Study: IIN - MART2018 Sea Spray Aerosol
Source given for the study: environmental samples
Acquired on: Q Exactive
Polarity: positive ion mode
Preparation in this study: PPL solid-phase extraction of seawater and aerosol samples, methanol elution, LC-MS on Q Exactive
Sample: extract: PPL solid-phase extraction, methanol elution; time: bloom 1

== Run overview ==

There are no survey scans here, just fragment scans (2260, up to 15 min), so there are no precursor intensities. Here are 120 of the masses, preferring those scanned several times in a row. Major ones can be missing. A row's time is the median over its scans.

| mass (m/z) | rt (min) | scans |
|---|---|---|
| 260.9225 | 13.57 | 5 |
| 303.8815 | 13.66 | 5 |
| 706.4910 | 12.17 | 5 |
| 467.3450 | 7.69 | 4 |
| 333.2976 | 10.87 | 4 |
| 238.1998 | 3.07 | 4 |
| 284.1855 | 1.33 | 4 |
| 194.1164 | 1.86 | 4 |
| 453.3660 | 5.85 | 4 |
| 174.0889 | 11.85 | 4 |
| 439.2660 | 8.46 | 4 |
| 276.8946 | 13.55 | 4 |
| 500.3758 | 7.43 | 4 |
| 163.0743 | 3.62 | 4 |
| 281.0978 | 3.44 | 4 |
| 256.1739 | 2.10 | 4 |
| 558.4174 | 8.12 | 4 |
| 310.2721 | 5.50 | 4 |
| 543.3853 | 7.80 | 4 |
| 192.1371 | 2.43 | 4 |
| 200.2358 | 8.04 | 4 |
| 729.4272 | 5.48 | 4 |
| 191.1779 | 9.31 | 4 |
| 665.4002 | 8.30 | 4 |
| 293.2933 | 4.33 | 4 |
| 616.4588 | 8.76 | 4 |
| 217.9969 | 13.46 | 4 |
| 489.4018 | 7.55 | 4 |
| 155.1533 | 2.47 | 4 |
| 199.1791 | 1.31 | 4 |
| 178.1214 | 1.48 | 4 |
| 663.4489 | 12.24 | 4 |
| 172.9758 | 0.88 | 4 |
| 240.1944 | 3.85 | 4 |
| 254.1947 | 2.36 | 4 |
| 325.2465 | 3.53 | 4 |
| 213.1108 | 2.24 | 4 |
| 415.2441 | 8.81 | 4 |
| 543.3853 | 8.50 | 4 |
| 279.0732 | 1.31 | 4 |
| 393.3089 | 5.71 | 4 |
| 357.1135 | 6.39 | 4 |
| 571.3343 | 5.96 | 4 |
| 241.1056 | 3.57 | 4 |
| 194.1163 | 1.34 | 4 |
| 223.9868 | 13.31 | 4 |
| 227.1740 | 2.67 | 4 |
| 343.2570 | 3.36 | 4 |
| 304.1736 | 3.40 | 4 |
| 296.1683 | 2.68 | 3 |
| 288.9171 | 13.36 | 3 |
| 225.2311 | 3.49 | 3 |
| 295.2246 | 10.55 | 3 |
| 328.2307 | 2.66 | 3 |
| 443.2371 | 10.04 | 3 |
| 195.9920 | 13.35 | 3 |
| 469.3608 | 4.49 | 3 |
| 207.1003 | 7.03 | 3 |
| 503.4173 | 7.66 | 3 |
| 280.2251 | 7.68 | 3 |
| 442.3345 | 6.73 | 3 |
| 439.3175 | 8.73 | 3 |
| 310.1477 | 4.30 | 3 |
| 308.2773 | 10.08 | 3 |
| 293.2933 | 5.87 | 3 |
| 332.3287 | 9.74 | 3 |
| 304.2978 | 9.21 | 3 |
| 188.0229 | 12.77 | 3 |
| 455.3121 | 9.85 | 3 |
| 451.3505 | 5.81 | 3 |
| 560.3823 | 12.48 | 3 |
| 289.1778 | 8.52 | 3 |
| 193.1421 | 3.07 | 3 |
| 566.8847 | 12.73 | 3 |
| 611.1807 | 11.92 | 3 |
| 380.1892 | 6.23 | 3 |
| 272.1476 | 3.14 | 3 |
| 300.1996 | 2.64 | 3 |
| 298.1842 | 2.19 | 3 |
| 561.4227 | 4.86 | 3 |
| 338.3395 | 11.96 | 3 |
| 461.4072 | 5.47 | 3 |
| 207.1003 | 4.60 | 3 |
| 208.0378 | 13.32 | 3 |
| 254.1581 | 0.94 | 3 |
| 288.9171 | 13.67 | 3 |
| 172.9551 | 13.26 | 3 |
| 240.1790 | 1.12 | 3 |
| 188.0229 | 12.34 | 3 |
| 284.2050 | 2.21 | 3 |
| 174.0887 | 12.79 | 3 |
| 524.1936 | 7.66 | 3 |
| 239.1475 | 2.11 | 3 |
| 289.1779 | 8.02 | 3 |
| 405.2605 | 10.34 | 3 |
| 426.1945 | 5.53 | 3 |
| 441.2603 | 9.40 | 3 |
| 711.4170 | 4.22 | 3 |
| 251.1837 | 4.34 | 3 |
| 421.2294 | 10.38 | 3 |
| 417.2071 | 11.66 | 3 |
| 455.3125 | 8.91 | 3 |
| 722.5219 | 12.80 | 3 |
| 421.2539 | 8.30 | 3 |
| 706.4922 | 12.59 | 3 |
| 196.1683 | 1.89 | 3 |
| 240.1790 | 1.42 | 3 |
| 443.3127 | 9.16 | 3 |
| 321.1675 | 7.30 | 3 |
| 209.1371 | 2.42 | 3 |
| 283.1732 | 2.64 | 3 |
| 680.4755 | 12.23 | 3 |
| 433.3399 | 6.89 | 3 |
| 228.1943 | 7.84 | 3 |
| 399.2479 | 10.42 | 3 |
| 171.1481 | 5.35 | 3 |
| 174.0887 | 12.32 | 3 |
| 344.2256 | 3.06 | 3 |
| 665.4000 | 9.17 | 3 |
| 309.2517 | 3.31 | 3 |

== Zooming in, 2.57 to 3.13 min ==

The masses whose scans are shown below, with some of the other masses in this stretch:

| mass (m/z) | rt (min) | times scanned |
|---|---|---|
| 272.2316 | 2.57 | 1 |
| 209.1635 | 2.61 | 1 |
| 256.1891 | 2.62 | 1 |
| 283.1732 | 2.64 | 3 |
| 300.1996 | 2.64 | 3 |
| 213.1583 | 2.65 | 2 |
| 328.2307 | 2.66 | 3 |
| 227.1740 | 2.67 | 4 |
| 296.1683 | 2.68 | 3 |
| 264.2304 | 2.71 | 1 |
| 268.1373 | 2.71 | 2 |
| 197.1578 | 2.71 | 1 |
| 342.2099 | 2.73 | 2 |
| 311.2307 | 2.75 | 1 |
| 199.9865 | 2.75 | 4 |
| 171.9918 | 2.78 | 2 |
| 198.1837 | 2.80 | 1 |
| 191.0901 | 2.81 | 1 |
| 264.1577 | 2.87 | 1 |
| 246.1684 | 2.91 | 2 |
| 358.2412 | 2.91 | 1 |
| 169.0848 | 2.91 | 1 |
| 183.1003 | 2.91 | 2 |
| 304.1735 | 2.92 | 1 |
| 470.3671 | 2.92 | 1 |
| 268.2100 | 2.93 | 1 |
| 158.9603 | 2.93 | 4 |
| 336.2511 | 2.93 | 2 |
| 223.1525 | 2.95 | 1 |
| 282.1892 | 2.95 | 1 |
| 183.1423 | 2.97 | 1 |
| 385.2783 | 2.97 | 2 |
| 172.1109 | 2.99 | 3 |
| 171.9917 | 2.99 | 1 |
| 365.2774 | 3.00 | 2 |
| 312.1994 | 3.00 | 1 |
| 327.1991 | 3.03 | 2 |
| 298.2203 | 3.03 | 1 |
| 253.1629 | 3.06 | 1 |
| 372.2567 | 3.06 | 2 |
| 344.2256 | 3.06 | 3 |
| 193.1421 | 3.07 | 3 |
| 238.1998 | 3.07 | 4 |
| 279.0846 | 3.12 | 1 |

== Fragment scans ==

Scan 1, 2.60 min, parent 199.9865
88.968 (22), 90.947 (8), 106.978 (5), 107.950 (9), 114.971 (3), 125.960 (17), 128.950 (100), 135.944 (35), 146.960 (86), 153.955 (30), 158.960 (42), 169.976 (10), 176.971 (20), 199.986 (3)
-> Likely inorganic or metal-containing ion.

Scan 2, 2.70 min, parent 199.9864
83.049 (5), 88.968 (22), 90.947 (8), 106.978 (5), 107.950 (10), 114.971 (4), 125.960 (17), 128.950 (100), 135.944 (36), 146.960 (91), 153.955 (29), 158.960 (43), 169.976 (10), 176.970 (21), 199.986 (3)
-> Likely inorganic or metal-containing ion.

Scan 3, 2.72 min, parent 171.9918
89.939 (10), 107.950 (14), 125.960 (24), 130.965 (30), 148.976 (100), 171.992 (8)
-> Likely inorganic or metal-containing ion.

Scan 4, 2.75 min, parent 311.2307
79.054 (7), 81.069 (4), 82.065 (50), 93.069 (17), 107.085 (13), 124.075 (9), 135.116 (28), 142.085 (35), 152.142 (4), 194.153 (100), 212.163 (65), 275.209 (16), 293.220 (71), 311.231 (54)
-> Ion C17H31N2O3+, likely [M+H]+ of C17H30N2O3; structure open.
Peak formulas, by exact mass: 311.231 C17H31N2O3+ (precursor); 293.220 C17H29N2O2+; 275.209 C17H27N2O+; 212.163 C12H22NO2+; 194.153 C12H20NO+; 152.142 C10H18N+; 142.085 C7H12NO2+; 135.116 C10H15+; 124.075 C7H10NO+; 107.085 C8H11+; 93.069 C7H9+; 82.065 C5H8N+; 81.069 C6H9+; 79.054 C6H7+

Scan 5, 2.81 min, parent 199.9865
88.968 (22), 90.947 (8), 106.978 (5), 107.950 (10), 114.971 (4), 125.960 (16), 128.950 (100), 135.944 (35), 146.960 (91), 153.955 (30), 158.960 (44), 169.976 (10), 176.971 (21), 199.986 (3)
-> Likely inorganic or metal-containing ion.

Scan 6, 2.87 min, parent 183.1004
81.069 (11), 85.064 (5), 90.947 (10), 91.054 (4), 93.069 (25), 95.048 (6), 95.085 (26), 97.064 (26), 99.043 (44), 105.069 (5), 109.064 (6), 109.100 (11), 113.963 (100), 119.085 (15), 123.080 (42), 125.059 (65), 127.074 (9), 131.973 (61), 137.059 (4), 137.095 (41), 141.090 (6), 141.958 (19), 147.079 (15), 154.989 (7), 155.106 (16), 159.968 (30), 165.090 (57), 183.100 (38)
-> Ion C10H15O3+, likely [M+H]+ of C10H14O3; structure open.
Peak formulas, by exact mass: 183.100 C10H15O3+ (precursor); 165.090 C10H13O2+; 155.106 C9H15O2+; 147.079 C10H11O+; 141.090 C8H13O2+; 137.095 C9H13O+; 137.059 C8H9O2+; 127.074 C7H11O2+; 125.059 C7H9O2+; 123.080 C8H11O+; 119.085 C9H11+; 109.100 C8H13+; 109.064 C7H9O+; 105.069 C8H9+; 99.043 C5H7O2+; 97.064 C6H9O+; 95.085 C7H11+; 95.048 C6H7O+; 93.069 C7H9+; 91.054 C7H7+; 85.064 C5H9O+; 81.069 C6H9+

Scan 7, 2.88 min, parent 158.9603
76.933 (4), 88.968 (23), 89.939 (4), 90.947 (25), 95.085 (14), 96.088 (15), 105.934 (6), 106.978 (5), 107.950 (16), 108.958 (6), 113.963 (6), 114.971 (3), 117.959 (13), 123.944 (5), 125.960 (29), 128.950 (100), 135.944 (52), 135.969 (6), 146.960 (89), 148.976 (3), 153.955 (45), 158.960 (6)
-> Likely inorganic or metal-containing ion.

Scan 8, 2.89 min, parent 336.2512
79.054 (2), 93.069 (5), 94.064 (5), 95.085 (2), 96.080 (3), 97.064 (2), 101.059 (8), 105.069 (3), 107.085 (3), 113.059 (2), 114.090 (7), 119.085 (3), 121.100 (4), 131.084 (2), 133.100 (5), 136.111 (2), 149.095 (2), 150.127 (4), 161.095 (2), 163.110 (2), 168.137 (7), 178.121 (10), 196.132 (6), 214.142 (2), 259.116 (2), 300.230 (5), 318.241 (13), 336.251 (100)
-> The ion is C20H34NO3+.
Peak formulas, by exact mass: 336.251 C20H34NO3+ (precursor); 318.241 C20H32NO2+; 300.230 C20H30NO+; 214.142 C11H20NO3+; 196.132 C11H18NO2+; 178.121 C11H16NO+; 168.137 C10H18NO+; 163.110 C11H15O+; 161.095 C11H13O+; 150.127 C10H16N+; 149.095 C10H13O+; 136.111 C9H14N+; 133.100 C10H13+; 131.084 C10H11+; 121.100 C9H13+; 119.085 C9H11+; 114.090 C6H12NO+; 113.059 C6H9O2+; 107.085 C8H11+; 105.069 C8H9+; 101.059 C5H9O2+; 97.064 C6H9O+; 96.080 C6H10N+; 95.085 C7H11+; 94.064 C6H8N+; 93.069 C7H9+; 79.054 C6H7+

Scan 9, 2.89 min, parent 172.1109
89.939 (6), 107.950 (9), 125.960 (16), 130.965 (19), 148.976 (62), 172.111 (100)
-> Likely inorganic or metal-containing ion.

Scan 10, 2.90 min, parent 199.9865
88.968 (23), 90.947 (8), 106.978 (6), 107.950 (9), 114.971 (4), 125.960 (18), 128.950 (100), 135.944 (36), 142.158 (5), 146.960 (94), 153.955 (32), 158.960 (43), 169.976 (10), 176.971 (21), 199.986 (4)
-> Likely inorganic or metal-containing ion.

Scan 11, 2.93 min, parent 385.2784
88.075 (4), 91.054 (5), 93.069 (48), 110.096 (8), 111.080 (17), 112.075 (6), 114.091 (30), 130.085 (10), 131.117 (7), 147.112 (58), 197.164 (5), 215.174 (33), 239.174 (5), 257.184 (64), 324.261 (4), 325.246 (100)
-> Ion C19H37N4O4+, likely [M+H]+ of C19H36N4O4; structure open.
Peak formulas, by exact mass: 325.246 C18H33N2O3+; 257.184 C13H25N2O3+; 239.174 C13H23N2O2+; 215.174 C11H23N2O2+; 197.164 C11H21N2O+; 147.112 C6H15N2O2+; 131.117 C6H15N2O+; 130.085 C6H12NO2+; 114.091 C6H12NO+; 112.075 C6H10NO+; 111.080 C7H11O+; 110.096 C7H12N+; 93.069 C7H9+; 91.054 C7H7+; 88.075 C4H10NO+

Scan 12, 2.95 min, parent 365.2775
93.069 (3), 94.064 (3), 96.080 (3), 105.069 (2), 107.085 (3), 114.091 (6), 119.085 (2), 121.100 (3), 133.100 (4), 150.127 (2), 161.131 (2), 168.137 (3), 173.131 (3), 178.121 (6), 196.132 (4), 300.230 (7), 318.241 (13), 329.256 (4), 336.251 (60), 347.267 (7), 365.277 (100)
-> Ion C21H37N2O3+, likely [M+H]+ of C21H36N2O3; structure open.
Peak formulas, by exact mass: 365.277 C21H37N2O3+ (precursor); 347.267 C21H35N2O2+; 336.251 C20H34NO3+; 329.256 C21H33N2O+; 318.241 C20H32NO2+; 300.230 C20H30NO+; 196.132 C11H18NO2+; 178.121 C11H16NO+; 173.131 C13H17+; 168.137 C10H18NO+; 133.100 C10H13+; 121.100 C9H13+; 114.091 C6H12NO+; 107.085 C8H11+; 96.080 C6H10N+; 94.064 C6H8N+; 93.069 C7H9+

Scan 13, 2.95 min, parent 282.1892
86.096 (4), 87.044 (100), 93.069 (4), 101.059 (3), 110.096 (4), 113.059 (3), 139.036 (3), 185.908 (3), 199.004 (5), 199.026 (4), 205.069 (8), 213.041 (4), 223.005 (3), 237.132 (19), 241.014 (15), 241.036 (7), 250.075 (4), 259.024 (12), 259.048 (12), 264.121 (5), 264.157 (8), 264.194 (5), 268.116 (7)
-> Best ion formula, uncertain: C12H28NO6+. A better scan would help confirm this.
Peak formulas, by exact mass: 237.132 C10H21O6+; 110.096 C7H12N+; 93.069 C7H9+; 87.044 C4H7O2+

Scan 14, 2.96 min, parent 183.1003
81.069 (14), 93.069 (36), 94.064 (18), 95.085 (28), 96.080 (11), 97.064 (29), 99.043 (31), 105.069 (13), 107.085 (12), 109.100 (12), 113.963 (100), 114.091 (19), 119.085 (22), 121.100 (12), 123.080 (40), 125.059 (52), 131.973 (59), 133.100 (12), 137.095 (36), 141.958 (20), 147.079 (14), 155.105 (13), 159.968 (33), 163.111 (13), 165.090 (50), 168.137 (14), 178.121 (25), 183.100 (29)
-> Ion C10H15O3+, likely [M+H]+ of C10H14O3; structure open.
Peak formulas, by exact mass: 183.100 C10H15O3+ (precursor); 165.090 C10H13O2+; 155.105 C9H15O2+; 147.079 C10H11O+; 137.095 C9H13O+; 125.059 C7H9O2+; 123.080 C8H11O+; 121.100 C9H13+; 119.085 C9H11+; 109.100 C8H13+; 107.085 C8H11+; 105.069 C8H9+; 99.043 C5H7O2+; 97.064 C6H9O+; 95.085 C7H11+; 93.069 C7H9+; 81.069 C6H9+

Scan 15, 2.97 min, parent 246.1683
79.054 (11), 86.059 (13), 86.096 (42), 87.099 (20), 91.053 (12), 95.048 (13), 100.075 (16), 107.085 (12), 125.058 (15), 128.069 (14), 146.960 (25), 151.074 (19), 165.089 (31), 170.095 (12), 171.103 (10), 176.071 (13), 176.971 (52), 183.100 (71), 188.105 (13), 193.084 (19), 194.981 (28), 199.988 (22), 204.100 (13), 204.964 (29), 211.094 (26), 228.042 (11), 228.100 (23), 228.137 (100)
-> Best ion formula, uncertain: C12H24NO4+. A better scan would help confirm this.

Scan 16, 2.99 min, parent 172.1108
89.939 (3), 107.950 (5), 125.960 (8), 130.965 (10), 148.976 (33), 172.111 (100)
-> Likely inorganic or metal-containing ion.

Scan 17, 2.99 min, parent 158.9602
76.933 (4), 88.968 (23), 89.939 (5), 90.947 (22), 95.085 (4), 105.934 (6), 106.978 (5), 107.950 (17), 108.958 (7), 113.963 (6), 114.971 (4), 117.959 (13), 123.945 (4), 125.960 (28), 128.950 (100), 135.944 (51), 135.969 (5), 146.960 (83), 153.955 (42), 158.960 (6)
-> Likely inorganic or metal-containing ion.

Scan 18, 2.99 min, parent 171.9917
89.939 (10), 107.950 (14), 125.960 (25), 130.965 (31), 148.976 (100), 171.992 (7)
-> Likely inorganic or metal-containing ion.

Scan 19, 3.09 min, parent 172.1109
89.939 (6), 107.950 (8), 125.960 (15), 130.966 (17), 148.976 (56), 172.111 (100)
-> Likely inorganic or metal-containing ion.

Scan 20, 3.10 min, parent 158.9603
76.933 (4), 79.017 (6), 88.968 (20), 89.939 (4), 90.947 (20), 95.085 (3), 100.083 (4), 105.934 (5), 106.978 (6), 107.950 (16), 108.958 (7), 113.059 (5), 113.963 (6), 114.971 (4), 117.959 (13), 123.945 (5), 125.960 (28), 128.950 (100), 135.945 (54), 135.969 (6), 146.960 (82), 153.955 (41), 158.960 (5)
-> Likely inorganic or metal-containing ion.

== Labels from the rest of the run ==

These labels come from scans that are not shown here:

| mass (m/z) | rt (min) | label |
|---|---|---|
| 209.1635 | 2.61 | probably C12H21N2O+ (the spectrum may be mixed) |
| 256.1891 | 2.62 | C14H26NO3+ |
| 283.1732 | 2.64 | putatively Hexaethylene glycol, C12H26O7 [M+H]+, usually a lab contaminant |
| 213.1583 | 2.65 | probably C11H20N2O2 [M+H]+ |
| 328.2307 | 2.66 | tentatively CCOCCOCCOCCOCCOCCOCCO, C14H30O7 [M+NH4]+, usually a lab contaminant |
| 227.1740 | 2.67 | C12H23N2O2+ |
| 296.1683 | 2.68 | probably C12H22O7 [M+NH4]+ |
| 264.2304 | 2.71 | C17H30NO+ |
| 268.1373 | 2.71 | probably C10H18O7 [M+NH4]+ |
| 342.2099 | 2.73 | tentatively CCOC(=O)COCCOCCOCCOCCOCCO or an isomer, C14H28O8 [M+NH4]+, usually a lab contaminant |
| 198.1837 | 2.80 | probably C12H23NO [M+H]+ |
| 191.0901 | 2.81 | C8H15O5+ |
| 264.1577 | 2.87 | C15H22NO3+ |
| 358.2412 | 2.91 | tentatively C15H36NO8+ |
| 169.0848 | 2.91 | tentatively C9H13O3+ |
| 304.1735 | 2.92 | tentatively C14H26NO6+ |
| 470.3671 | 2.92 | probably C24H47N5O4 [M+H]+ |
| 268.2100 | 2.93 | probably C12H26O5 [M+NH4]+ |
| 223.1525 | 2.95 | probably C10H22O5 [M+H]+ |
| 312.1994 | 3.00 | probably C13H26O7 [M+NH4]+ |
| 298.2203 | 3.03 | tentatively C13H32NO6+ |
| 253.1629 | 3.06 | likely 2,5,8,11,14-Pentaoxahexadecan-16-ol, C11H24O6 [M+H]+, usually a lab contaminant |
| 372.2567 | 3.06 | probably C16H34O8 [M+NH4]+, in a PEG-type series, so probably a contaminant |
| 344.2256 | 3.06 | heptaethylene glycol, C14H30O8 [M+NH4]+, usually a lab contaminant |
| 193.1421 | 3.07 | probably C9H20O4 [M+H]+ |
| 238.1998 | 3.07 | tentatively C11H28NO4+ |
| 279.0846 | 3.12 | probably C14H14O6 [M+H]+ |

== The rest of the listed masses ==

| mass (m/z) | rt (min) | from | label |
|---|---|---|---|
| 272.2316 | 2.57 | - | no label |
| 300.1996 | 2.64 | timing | probably [M+NH4]+ of the molecule that gives 283.1732 (putatively Hexaethylene glycol), usually a lab contaminant |
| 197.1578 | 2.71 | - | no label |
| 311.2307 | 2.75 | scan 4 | probably C17H30N2O3 [M+H]+ |
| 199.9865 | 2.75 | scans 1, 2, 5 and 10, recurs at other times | probably an inorganic or metal-containing ion (perhaps background, or a peak's tail) |
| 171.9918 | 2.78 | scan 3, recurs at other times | probably an inorganic or metal-containing ion (perhaps background, or a peak's tail) |
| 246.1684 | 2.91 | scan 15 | tentatively C12H24NO4+ |
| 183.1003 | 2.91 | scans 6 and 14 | probably C10H14O3 [M+H]+ |
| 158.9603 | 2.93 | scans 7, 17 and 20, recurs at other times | probably an inorganic or metal-containing ion (perhaps background, or a peak's tail) |
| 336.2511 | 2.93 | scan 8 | C20H34NO3+ |
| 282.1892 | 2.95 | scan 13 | tentatively C12H28NO6+ |
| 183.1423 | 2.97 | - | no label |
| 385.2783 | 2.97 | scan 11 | probably C19H36N4O4 [M+H]+ |
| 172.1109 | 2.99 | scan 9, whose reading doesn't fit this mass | no label |
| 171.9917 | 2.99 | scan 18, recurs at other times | probably an inorganic or metal-containing ion (perhaps background, or a peak's tail) |
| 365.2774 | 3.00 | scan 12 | probably C21H36N2O3 [M+H]+ |
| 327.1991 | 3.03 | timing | probably [M+H]+ of the molecule that gives 344.2256 (heptaethylene glycol), usually a lab contaminant |

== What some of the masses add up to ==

- At 2.64 min, 2 masses probably come from one molecule, putatively Hexaethylene glycol (C12H26O7), usually a lab contaminant: 283.1732 [M+H]+ and 300.1996 [M+NH4]+.
- At 3.06 min, 2 masses probably come from one molecule, heptaethylene glycol (C14H30O8), usually a lab contaminant: 344.2256 [M+NH4]+ and 327.1991 [M+H]+.